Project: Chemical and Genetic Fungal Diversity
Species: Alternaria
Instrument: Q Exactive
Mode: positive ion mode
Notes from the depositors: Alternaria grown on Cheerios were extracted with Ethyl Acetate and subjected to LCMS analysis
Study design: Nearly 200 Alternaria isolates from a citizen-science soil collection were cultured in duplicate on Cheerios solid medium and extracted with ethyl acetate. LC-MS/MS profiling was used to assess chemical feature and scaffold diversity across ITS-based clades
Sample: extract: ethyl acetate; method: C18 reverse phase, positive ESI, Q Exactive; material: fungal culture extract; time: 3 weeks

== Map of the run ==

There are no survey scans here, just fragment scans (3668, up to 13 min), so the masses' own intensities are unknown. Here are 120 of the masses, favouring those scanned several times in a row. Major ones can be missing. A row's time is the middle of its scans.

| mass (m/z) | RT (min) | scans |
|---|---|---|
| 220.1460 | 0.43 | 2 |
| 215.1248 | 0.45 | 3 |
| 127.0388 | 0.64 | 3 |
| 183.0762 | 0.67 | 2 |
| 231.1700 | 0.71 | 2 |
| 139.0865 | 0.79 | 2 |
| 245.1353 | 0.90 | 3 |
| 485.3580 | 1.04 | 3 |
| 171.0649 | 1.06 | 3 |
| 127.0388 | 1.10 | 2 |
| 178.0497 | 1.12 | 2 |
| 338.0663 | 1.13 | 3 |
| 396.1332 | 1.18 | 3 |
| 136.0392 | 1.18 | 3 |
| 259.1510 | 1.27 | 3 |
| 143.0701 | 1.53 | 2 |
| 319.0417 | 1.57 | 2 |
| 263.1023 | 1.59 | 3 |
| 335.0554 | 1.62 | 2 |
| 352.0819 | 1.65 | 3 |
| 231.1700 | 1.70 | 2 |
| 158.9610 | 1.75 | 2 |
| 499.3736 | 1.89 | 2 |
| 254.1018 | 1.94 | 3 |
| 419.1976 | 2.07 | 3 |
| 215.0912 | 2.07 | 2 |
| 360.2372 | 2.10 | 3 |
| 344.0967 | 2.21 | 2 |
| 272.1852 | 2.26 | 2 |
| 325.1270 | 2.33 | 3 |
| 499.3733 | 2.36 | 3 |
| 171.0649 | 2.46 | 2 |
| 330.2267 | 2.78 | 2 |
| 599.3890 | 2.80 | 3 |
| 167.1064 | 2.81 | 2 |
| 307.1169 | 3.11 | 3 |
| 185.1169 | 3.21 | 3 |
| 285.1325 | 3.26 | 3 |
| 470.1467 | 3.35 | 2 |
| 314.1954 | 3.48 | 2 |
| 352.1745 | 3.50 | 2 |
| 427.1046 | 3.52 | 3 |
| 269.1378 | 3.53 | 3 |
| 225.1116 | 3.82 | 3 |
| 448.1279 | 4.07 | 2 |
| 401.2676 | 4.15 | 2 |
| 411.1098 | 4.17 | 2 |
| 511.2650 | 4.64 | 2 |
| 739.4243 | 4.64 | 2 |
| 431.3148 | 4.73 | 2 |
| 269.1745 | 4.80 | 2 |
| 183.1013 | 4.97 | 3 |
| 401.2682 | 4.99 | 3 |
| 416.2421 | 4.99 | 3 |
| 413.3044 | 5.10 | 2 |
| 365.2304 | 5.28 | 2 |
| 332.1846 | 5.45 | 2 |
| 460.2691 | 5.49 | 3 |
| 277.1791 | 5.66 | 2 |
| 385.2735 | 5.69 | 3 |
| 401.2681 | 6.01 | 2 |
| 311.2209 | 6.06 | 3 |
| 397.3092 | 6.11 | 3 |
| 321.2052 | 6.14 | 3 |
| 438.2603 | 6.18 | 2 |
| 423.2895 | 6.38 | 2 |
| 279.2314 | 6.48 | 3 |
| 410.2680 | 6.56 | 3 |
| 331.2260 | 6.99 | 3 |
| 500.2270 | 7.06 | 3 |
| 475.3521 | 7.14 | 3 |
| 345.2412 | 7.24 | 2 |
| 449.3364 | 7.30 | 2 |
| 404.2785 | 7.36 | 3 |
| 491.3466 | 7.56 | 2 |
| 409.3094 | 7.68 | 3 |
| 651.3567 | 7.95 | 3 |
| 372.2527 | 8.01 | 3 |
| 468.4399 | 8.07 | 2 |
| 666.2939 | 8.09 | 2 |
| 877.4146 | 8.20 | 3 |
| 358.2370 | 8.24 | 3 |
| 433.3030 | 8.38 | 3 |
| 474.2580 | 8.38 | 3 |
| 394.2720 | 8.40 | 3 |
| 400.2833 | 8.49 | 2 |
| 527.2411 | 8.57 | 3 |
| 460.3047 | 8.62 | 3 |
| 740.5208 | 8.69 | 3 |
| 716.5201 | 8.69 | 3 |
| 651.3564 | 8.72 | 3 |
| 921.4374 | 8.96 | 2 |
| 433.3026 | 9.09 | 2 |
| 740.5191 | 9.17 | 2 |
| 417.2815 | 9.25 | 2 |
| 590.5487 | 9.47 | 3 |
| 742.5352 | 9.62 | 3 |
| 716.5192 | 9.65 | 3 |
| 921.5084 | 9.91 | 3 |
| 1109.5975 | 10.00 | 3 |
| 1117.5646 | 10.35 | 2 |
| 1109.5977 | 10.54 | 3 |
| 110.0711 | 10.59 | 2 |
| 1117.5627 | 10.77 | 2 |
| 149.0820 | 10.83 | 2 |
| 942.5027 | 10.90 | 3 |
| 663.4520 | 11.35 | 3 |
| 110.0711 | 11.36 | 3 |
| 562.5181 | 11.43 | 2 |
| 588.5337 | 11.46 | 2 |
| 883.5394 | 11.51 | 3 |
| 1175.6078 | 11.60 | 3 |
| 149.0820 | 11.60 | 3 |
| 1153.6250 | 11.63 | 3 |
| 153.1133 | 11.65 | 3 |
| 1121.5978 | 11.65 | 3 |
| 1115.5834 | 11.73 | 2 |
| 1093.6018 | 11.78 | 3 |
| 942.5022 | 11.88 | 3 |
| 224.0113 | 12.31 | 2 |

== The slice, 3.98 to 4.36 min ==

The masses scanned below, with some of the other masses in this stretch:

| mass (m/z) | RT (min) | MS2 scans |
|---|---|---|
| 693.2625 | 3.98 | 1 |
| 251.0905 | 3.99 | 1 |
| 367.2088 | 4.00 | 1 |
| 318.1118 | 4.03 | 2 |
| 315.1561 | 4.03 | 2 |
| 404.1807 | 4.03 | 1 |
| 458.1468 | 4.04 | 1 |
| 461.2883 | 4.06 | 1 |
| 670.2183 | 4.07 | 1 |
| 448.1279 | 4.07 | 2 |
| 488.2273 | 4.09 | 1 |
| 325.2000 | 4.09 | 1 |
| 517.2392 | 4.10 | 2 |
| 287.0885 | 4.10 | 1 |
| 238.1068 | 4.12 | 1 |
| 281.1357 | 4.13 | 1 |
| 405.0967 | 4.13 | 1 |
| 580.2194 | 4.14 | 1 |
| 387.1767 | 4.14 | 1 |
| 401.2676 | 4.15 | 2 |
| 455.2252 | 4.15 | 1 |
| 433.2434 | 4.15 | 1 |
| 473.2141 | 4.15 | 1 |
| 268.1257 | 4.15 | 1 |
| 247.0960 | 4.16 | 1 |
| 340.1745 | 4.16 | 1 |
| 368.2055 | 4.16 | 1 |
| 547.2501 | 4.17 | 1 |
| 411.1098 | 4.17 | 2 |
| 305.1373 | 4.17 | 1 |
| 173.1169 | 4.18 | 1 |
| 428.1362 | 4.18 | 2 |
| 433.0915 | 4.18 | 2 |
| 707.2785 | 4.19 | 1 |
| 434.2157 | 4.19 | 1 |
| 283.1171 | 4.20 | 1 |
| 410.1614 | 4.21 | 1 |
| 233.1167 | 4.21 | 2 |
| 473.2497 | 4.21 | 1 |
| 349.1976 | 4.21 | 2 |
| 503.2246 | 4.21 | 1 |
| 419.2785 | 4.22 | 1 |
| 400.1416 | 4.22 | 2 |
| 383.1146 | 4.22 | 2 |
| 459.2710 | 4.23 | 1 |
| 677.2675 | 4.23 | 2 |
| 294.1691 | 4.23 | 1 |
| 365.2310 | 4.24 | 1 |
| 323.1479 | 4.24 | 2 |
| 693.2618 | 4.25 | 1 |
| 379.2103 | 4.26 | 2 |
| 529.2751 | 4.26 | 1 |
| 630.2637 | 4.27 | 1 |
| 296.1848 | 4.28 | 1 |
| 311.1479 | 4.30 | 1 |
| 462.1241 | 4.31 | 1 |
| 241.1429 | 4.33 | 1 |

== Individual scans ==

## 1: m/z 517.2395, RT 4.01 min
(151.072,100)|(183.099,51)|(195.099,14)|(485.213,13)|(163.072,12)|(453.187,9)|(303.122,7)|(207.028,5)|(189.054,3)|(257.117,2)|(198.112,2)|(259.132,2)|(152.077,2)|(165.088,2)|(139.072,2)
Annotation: Ion formula probably C23H42KO10+. Another ion of the same compound would help confirm this. Much of the strong signal is not assigned to this ion.

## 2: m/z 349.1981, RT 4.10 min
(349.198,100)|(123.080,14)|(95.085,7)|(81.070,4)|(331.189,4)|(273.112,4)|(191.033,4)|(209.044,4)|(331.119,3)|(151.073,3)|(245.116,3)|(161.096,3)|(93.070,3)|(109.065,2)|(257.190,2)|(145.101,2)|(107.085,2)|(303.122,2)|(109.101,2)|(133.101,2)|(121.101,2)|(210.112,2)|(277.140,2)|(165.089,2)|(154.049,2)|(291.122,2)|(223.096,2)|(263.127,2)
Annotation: Ion formula probably C18H30NaO5+.
Assigned peaks:
- 349.198: C18H30NaO5+ precursor
- 277.140: C14H22NaO4+ (C4H8O lost)
- 257.190: C18H25O+
- 223.096: C12H15O4+
- 165.089: C8H14NaO2+ (C10H16O3 lost)
- 161.096: C11H13O+
- 151.073: C7H12NaO2+ (C11H18O3 lost)
- 145.101: C11H13+
- 133.101: C10H13+
- 123.080: C8H11O+
- 121.101: C9H13+
- 109.101: C8H13+
- 109.065: C7H9O+
- 107.085: C8H11+
- 95.085: C7H11+
- 93.070: C7H9+
- 81.070: C6H9+

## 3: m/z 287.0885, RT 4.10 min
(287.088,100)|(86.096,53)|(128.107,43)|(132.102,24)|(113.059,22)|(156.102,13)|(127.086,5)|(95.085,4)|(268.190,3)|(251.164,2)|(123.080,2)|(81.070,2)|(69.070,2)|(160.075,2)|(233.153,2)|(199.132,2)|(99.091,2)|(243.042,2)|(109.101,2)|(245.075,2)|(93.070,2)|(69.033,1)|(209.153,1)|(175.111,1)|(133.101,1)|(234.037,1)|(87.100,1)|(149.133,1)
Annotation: Low-mass fragments fit 156.102 C8H14NO2+, 132.102 C6H14NO2+, 128.107 C7H14NO+, 127.086 C6H11N2O+, 113.059 C6H9O2+, 95.085 C7H11+, 86.096 C5H12N+. Often a marker: 86.096 (leucine or isoleucine immonium); isomers are possible.

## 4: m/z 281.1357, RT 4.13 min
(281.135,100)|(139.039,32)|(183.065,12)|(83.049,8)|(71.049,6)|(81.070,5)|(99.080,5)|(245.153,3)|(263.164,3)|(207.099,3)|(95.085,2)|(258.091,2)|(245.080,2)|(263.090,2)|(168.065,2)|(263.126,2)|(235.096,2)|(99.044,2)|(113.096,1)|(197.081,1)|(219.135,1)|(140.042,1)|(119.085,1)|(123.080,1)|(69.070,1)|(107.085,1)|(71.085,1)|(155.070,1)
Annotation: The ion is C13H22NaO5+. Another ion of the same compound would help confirm this.
Assigned peaks:
- 281.135: C13H22NaO5+ precursor
- 263.126: C13H20NaO4+ (H2O lost)
- 219.135: C12H20NaO2+ (CH2O3 lost)
- 207.099: C10H16NaO3+ (C3H6O2 lost)
- 197.081: C10H13O4+
- 183.065: C9H11O4+
- 139.039: C7H7O3+
- 119.085: C9H11+
- 113.096: C7H13O+ (C6H9NaO4 lost)
- 99.080: C6H11O+ (C7H11NaO4 lost)
- 99.044: C5H7O2+ (C8H15NaO3 lost)
- 95.085: C7H11+ (C6H11NaO5 lost)
- 83.049: C5H7O+ (C8H15NaO4 lost)
- 81.070: C6H9+
- 71.049: C4H7O+

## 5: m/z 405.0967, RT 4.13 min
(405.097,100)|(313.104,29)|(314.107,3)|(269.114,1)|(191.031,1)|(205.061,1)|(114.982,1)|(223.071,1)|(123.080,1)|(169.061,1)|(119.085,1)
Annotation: Ion C18H22NaO7S+, likely [M+Na]+ of C18H22O7S; structure open. Likely class: Macrolides and analogues.
Assigned peaks:
- 405.097: C18H22NaO7S+ precursor
- 313.104: C16H18NaO5+ (C2H4O2S lost)
- 269.114: C15H18NaO3+ (C3H4O4S lost)
- 191.031: C8H8NaO4+
Possible structures for C18H22O7S [M+Na]+ (probability):
- CC1CCCC(SCC(=O)O)CC(=O)c2c(O)cc(O)cc2CC(=O)O1 (in silico): 16%
- none of these: 84%

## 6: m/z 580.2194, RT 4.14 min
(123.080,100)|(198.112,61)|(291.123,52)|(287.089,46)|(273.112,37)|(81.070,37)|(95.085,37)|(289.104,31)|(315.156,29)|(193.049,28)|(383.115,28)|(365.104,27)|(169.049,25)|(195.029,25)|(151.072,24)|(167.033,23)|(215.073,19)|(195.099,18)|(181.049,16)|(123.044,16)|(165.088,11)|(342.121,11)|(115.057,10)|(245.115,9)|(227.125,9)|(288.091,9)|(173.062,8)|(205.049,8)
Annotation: Low-mass fragments fit 169.049 C8H9O4+, 123.080 C8H11O+, 123.044 C7H7O2+, 95.085 C7H11+, 81.070 C6H9+. Tentative formulas, best first: C22H39NNaO15+ 0.26.

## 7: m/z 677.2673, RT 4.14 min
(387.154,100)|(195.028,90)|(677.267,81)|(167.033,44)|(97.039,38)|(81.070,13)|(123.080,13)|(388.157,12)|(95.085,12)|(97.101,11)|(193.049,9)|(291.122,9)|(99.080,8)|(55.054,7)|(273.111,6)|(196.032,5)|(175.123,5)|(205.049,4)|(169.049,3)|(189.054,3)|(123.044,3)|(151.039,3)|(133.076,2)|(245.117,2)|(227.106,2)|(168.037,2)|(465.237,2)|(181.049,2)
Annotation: Low-mass fragments fit 123.080 C8H11O+, 99.080 C6H11O+, 97.101 C7H13+, 97.039 C4H5N2O+, 95.085 C7H11+, 81.070 C6H9+, 55.054 C4H7+.

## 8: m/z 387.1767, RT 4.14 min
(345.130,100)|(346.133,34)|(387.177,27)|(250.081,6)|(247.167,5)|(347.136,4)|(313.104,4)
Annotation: Ion C20H28NaO6+, likely [M+Na]+ of C20H28O6; structure open. Likely class: Organooxygen compounds.
Assigned peaks:
- 387.177: C20H28NaO6+ precursor
- 345.130: C17H22NaO6+ (C3H6 lost)
- 247.167: C14H24NaO2+ (C6H4O4 lost)

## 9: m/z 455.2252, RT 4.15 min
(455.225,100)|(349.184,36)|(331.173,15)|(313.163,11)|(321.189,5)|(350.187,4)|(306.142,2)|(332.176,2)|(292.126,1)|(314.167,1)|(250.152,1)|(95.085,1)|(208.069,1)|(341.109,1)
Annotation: [M+Na]+ of C22H32N4O5; a weak lead is CC(C)CC1NC(=O)C(C)N(C)C(=O)CNC(=O)C(C(O)c2ccccc2)N(C)C1=O or something close to it.
Assigned peaks:
- 455.225: C22H32N4NaO5+ precursor
- 349.184: C15H26N4NaO4+ (C7H6O lost)
- 331.173: C15H24N4NaO3+ (C7H8O2 lost)
- 321.189: C14H26N4NaO3+ (C8H6O2 lost)
- 313.163: C15H22N4NaO2+ (C7H10O3 lost)
- 306.142: C13H21N3NaO4+ (C9H11NO lost)

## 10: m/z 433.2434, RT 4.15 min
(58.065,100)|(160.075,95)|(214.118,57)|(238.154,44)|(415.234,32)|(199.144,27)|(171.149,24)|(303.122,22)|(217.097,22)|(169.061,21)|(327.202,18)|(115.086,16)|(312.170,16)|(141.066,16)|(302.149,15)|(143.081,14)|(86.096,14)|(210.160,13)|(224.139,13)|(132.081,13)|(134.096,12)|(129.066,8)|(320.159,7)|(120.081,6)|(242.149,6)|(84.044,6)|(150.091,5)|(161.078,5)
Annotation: Elutes with scan 9, and together they fit one molecule, C22H32N4O5, as [M+Na]+ there and [M+H]+ here. [M+H]+ of C22H32N4O5; a weak lead is CC(C)CC1NC(=O)C(C)N(C)C(=O)CNC(=O)C(C(O)c2ccccc2)N(C)C1=O or something close to it. Likely class: Carboxylic acids and derivatives.
Assigned peaks:
- 415.234: C22H31N4O4+ (H2O lost)
- 327.202: C15H27N4O4+ (C7H6O lost)
- 320.159: C16H22N3O4+ (C6H11NO lost)
- 312.170: C18H22N3O2+ (C4H11NO3 lost)
- 303.122: C17H19O5+ (C5H14N4 lost)
- 302.149: C16H20N3O3+ (C6H13NO2 lost)
- 242.149: C11H20N3O3+ (C11H13NO2 lost)
- 238.154: C12H20N3O2+ (C10H13NO3 lost)
- 224.139: C11H18N3O2+
- 217.097: C12H13N2O2+
- 214.118: C9H16N3O3+
- 210.160: C11H20N3O+
- 199.144: C10H19N2O2+
- 171.149: C9H19N2O+
- 169.061: C7H9N2O3+
- 160.075: C10H10NO+
- 150.091: C9H12NO+
- 143.081: C6H11N2O2+
- 141.066: C6H9N2O2+
- 134.096: C9H12N+
- 132.081: C9H10N+
- 129.066: C5H9N2O2+
- 120.081: C8H10N+
- 115.086: C5H11N2O+
- 86.096: C5H12N+
- 84.044: C4H6NO+
- 58.065: C3H8N+

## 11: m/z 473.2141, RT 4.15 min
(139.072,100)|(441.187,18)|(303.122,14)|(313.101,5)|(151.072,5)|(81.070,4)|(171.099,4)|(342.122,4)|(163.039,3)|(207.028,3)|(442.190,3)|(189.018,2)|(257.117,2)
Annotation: Ion formula probably C24H34NaO8+.
Assigned peaks:
- 441.187: C23H30NaO7+ (CH4O lost)
- 303.122: C17H19O5+ (C7H15NaO3 lost)
- 151.072: C7H12NaO2+
- 139.072: C6H12NaO2+
- 81.070: C6H9+

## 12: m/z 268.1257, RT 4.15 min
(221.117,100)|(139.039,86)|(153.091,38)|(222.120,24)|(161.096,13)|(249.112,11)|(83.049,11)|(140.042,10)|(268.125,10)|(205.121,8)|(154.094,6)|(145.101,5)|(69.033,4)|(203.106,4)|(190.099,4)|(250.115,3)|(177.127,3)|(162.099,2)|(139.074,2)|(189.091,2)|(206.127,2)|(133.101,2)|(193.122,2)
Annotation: Low-mass fragments fit 83.049 C5H7O+.

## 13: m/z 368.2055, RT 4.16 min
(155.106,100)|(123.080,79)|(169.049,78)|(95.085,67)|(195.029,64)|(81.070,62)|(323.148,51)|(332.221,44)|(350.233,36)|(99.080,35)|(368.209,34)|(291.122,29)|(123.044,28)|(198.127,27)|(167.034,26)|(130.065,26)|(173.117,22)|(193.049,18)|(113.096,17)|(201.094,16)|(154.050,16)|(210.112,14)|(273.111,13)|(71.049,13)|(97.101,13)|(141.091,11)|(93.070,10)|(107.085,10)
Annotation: Ion formula probably C19H30NO6+.
Assigned peaks:
- 368.209: C19H30NO6+ precursor
- 323.148: C17H23O6+ (C2H7N lost)
- 291.122: C16H19O5+
- 273.111: C16H17O4+
- 210.112: C11H16NO3+ (C8H14O3 lost)
- 198.127: C14H16N+
- 195.029: C9H7O5+ (C10H23NO lost)
- 193.049: C10H9O4+ (C9H21NO2 lost)
- 173.117: C9H17O3+ (C10H13NO3 lost)
- 169.049: C8H9O4+ (C11H21NO2 lost)
- 167.034: C8H7O4+
- 155.106: C9H15O2+
- 154.050: C7H8NO3+
- 141.091: C8H13O2+
- 123.080: C8H11O+
- 123.044: C7H7O2+
- 113.096: C7H13O+
- 107.085: C8H11+
- 99.080: C6H11O+
- 97.101: C7H13+
- 95.085: C7H11+
- 93.070: C7H9+
- 81.070: C6H9+
- 71.049: C4H7O+

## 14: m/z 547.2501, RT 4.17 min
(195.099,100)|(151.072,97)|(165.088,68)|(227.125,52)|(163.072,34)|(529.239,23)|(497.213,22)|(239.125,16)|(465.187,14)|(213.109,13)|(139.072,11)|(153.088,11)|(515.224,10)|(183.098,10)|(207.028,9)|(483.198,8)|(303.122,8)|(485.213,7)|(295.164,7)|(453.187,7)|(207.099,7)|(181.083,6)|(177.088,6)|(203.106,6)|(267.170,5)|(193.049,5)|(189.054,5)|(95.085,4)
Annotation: Neutral losses: H2O to 529.239, CH4O to 515.224. Tentative formulas, best first: C27H40NaO10+ 0.16.

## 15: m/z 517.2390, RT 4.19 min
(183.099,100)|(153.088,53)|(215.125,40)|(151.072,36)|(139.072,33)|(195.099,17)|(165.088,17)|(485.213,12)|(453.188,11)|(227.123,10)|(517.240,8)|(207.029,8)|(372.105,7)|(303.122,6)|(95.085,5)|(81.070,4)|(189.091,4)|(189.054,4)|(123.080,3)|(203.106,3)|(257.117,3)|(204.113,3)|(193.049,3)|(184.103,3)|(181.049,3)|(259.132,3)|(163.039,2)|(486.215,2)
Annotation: Neutral losses: CH4O to 485.213. Tentative formulas, best first: C26H38NaO9+ 0.10.

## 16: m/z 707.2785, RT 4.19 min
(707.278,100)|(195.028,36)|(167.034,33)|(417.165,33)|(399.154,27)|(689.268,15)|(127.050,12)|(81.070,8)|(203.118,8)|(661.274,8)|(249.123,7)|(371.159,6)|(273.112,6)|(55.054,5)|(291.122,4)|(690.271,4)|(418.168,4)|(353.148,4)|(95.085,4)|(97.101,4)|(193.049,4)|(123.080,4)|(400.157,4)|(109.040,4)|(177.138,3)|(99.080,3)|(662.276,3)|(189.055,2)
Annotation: Neutral losses: H2O to 689.268, CH2O2 to 661.274. Tentative formulas, best first: C35H42F3N2O10+ 0.64; C37H43N2O12+ 0.21. The first would be C35H41F3N2O10 as [M+H]+. Under C35H42F3N2O10+: peaks explained: 689.268 C35H40F3N2O9+, 661.274 C34H40F3N2O8+, 399.154 C21H23N2O6+, 353.148 C20H21N2O4+, 273.112 C16H17O4+, 249.123 C13H17N2O3+, 195.028 C9H7O5+, 193.049 C10H9O4+, 167.034 C8H7O4+, 127.050 C5H7N2O2+, 123.080 C8H11O+, 109.040 C5H5N2O+, 99.080 C6H11O+, 97.101 C7H13+, 95.085 C7H11+, 81.070 C6H9+, 55.054 C4H7+.

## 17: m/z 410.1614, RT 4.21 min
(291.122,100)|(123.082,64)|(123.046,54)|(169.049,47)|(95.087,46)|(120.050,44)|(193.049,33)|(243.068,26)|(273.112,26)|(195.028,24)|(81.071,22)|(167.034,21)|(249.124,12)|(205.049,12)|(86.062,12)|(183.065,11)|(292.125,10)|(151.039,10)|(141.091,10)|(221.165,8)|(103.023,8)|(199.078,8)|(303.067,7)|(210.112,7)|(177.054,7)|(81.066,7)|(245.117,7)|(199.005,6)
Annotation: Low-mass fragments fit 169.049 C8H9O4+, 141.091 C8H13O2+.

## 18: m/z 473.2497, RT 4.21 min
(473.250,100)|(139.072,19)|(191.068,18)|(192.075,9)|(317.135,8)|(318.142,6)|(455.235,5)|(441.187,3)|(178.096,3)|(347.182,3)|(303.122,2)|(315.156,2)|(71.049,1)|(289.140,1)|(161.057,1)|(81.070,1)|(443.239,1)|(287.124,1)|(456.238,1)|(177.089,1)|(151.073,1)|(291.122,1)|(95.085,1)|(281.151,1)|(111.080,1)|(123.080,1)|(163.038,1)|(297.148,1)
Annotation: Ion C25H38NaO7+, likely [M+Na]+ of C25H38O7; structure open.
Assigned peaks:
- 473.250: C25H38NaO7+ precursor
- 443.239: C24H36NaO6+ (CH2O lost)
- 347.182: C18H28NaO5+ (C7H10O2 lost)
- 318.142: C16H23NaO5+•
- 317.135: C16H22NaO5+ (C9H16O2 lost)
- 315.156: C17H24NaO4+ (C8H14O3 lost)
- 303.122: C17H19O5+
- 291.122: C16H19O5+ (C9H19NaO2 lost)
- 289.140: C15H22NaO4+ (C10H16O3 lost)
- 287.124: C15H20NaO4+ (C10H18O3 lost)
- 281.151: C17H22NaO2+ (C8H16O5 lost)
- 191.068: C9H12NaO3+
- 177.089: C9H14NaO2+
- 161.057: C8H10NaO2+
- 151.073: C7H12NaO2+
- 139.072: C6H12NaO2+
- 123.080: C8H11O+
- 111.080: C7H11O+
- 95.085: C7H11+
- 81.070: C6H9+
- 71.049: C4H7O+

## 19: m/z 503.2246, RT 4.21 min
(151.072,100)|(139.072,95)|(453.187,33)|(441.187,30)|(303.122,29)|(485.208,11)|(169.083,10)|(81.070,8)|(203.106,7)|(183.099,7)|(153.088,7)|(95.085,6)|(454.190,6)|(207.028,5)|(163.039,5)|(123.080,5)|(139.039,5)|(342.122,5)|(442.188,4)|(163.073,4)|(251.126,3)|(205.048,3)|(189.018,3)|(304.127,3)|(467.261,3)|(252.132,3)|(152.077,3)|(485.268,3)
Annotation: Ion C25H36NaO9+, likely [M+Na]+ of C25H36O9; structure open. This scan alone may not settle the call.
Assigned peaks:
- 441.187: C23H30NaO7+ (C2H6O2 lost)
- 303.122: C17H19O5+
- 207.028: C10H7O5+
- 203.106: C13H15O2+
- 183.099: C8H16NaO3+
- 169.083: C7H14NaO3+
- 163.039: C9H7O3+
- 153.088: C7H14NaO2+
- 151.072: C7H12NaO2+
- 139.072: C6H12NaO2+
- 139.039: C7H7O3+
- 123.080: C8H11O+
- 95.085: C7H11+
- 81.070: C6H9+

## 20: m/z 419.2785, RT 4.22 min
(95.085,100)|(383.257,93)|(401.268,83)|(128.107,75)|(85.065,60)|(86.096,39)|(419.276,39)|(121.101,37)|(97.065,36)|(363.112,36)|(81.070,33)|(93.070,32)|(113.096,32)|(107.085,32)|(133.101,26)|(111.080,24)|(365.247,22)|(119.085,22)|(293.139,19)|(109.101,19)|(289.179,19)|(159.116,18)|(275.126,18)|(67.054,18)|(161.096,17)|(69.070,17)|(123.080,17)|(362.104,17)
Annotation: Neutral losses: H2O to 401.268, 2 H2O to 383.257, 3 H2O to 365.247. Low-mass fragments fit 159.116 C12H15+, 133.101 C10H13+, 128.107 C7H14NO+, 123.080 C8H11O+, 121.101 C9H13+, 119.085 C9H11+, 113.096 C7H13O+, 111.080 C7H11O+, 109.101 C8H13+, 107.085 C8H11+, 97.065 C6H9O+, 95.085 C7H11+, 93.070 C7H9+, 86.096 C5H12N+, 85.065 C5H9O+, 81.070 C6H9+, 69.070 C5H9+, 67.054 C5H7+. Often a marker: 86.096 (leucine or isoleucine immonium); isomers are possible.

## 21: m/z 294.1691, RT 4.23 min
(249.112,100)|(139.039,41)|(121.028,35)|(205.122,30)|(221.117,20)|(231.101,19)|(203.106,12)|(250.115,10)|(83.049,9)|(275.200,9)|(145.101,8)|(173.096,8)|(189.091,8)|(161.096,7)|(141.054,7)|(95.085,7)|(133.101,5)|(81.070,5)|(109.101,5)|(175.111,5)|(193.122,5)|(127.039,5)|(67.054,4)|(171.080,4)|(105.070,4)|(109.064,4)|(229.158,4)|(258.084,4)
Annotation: Ion formula probably C16H24NO4+.
Assigned peaks:
- 249.112: C14H17O4+ (C2H7N lost)
- 231.101: C14H15O3+
- 221.117: C13H17O3+ (C3H7NO lost)
- 205.122: C13H17O2+ (C3H7NO2 lost)
- 203.106: C13H15O2+ (C3H9NO2 lost)
- 193.122: C12H17O2+ (C4H7NO2 lost)
- 189.091: C12H13O2+ (C4H11NO2 lost)
- 175.111: C12H15O+ (C4H9NO3 lost)
- 173.096: C12H13O+ (C4H11NO3 lost)
- 161.096: C11H13O+ (C5H11NO3 lost)
- 145.101: C11H13+ (C5H11NO4 lost)
- 141.054: C7H9O3+ (C9H15NO lost)
- 139.039: C7H7O3+ (C9H17NO lost)
- 133.101: C10H13+ (C6H11NO4 lost)
- 127.039: C6H7O3+ (C10H17NO lost)
- 121.028: C7H5O2+ (C9H19NO2 lost)
- 109.101: C8H13+ (C8H11NO4 lost)
- 95.085: C7H11+ (C9H13NO4 lost)
- 83.049: C5H7O+
- 81.070: C6H9+
- 67.054: C5H7+

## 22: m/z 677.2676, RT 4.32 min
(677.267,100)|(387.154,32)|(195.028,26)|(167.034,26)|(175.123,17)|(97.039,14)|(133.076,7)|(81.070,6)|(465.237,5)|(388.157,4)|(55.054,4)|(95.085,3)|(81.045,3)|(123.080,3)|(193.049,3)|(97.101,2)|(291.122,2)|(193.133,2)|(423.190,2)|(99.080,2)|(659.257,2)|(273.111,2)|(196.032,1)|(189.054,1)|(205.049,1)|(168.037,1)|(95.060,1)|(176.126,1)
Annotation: Low-mass fragments fit 133.076 C8H9N2+, 123.080 C8H11O+, 99.080 C6H11O+, 97.101 C7H13+, 97.039 C4H5N2O+, 95.085 C7H11+, 81.070 C6H9+, 81.045 C4H5N2+, 55.054 C4H7+. Tentative formulas, best first: C36H41N2O11+ 0.10.

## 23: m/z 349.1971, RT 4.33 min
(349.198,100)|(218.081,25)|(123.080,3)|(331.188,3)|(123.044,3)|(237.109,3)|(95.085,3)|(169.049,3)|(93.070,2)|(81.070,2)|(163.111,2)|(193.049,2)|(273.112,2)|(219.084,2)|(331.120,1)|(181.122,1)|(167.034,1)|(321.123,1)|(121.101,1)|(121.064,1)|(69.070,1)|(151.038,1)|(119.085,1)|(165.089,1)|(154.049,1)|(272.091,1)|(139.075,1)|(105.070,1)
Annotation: Ion formula probably C18H30NaO5+. This scan alone may not settle the call.

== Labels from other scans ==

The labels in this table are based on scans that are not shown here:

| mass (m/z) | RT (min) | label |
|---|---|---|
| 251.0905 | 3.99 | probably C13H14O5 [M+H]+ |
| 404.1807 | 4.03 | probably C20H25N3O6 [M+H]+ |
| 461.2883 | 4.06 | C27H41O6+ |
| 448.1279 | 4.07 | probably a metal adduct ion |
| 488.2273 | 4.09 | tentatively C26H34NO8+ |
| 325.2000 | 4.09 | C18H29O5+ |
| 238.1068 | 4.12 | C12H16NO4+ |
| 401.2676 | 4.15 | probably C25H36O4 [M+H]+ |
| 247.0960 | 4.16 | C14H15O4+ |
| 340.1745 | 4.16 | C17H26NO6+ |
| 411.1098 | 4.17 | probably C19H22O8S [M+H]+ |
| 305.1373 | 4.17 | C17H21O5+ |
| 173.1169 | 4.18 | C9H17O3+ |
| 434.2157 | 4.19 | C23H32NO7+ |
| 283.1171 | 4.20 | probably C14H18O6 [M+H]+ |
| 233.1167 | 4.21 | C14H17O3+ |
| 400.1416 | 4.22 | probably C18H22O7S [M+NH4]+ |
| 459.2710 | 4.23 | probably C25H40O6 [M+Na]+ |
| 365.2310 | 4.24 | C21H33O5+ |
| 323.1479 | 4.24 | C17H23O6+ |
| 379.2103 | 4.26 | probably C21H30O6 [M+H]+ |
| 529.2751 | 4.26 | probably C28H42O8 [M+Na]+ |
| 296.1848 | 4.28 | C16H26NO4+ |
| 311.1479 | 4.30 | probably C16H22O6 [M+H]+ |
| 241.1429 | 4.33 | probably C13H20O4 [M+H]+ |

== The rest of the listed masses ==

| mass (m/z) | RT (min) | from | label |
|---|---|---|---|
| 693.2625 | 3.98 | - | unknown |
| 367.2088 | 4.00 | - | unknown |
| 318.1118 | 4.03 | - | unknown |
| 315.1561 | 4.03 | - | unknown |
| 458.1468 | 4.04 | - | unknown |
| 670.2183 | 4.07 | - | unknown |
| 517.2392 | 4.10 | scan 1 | tentatively C23H42KO10+ (the spectrum may be mixed) |
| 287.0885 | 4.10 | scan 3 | unknown |
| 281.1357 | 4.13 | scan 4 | probably C13H22NaO5+ |
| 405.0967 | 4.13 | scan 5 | probably C18H22O7S [M+Na]+ |
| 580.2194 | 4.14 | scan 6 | unknown |
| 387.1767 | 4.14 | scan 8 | probably C20H28O6 [M+Na]+ |
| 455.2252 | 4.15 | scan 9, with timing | probably [M+Na]+ of the molecule that gives 433.2434 (C22H32N4O5) |
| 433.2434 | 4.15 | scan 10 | tentatively CC(C)CC1NC(=O)C(C)N(C)C(=O)CNC(=O)C(C(O)c2ccccc2)N(C)C1=O or an isomer, C22H32N4O5 [M+H]+ |
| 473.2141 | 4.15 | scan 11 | tentatively C24H34NaO8+ |
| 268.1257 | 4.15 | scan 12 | unknown |
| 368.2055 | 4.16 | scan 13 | tentatively C19H30NO6+ |
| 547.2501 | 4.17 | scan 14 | unknown |
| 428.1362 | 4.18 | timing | probably [M+NH4]+ of the molecule that gives 411.1098 (C19H22O8S) |
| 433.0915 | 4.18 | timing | probably [M+Na]+ of the molecule that gives 411.1098 (C19H22O8S) |
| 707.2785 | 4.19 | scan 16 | unknown |
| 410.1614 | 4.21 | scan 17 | unknown |
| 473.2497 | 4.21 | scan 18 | probably C25H38O7 [M+Na]+ |
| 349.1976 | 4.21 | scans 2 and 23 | tentatively C18H30NaO5+ |
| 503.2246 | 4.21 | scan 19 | probably C25H36O9 [M+Na]+ |
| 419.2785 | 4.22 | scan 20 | unknown |
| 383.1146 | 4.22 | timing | probably [M+H]+ of the molecule that gives 400.1416 (C18H22O7S) |
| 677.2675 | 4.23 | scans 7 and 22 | unknown |
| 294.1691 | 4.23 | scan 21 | tentatively C16H24NO4+ |
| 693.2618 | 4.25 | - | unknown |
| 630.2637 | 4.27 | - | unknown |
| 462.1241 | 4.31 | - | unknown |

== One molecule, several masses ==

- At 4.15 min, 2 masses probably come from one molecule, tentatively CC(C)CC1NC(=O)C(C)N(C)C(=O)CNC(=O)C(C(O)c2ccccc2)N(C)C1=O or an isomer (C22H32N4O5): 433.2434 [M+H]+ and 455.2252 [M+Na]+.
- At 4.17 min, 3 masses probably come from one molecule, C19H22O8S: 411.1098 [M+H]+, 433.0915 [M+Na]+ and 428.1362 [M+NH4]+.
- At 4.22 min, 2 masses probably come from one molecule, C18H22O7S: 400.1416 [M+NH4]+ and 383.1146 [M+H]+.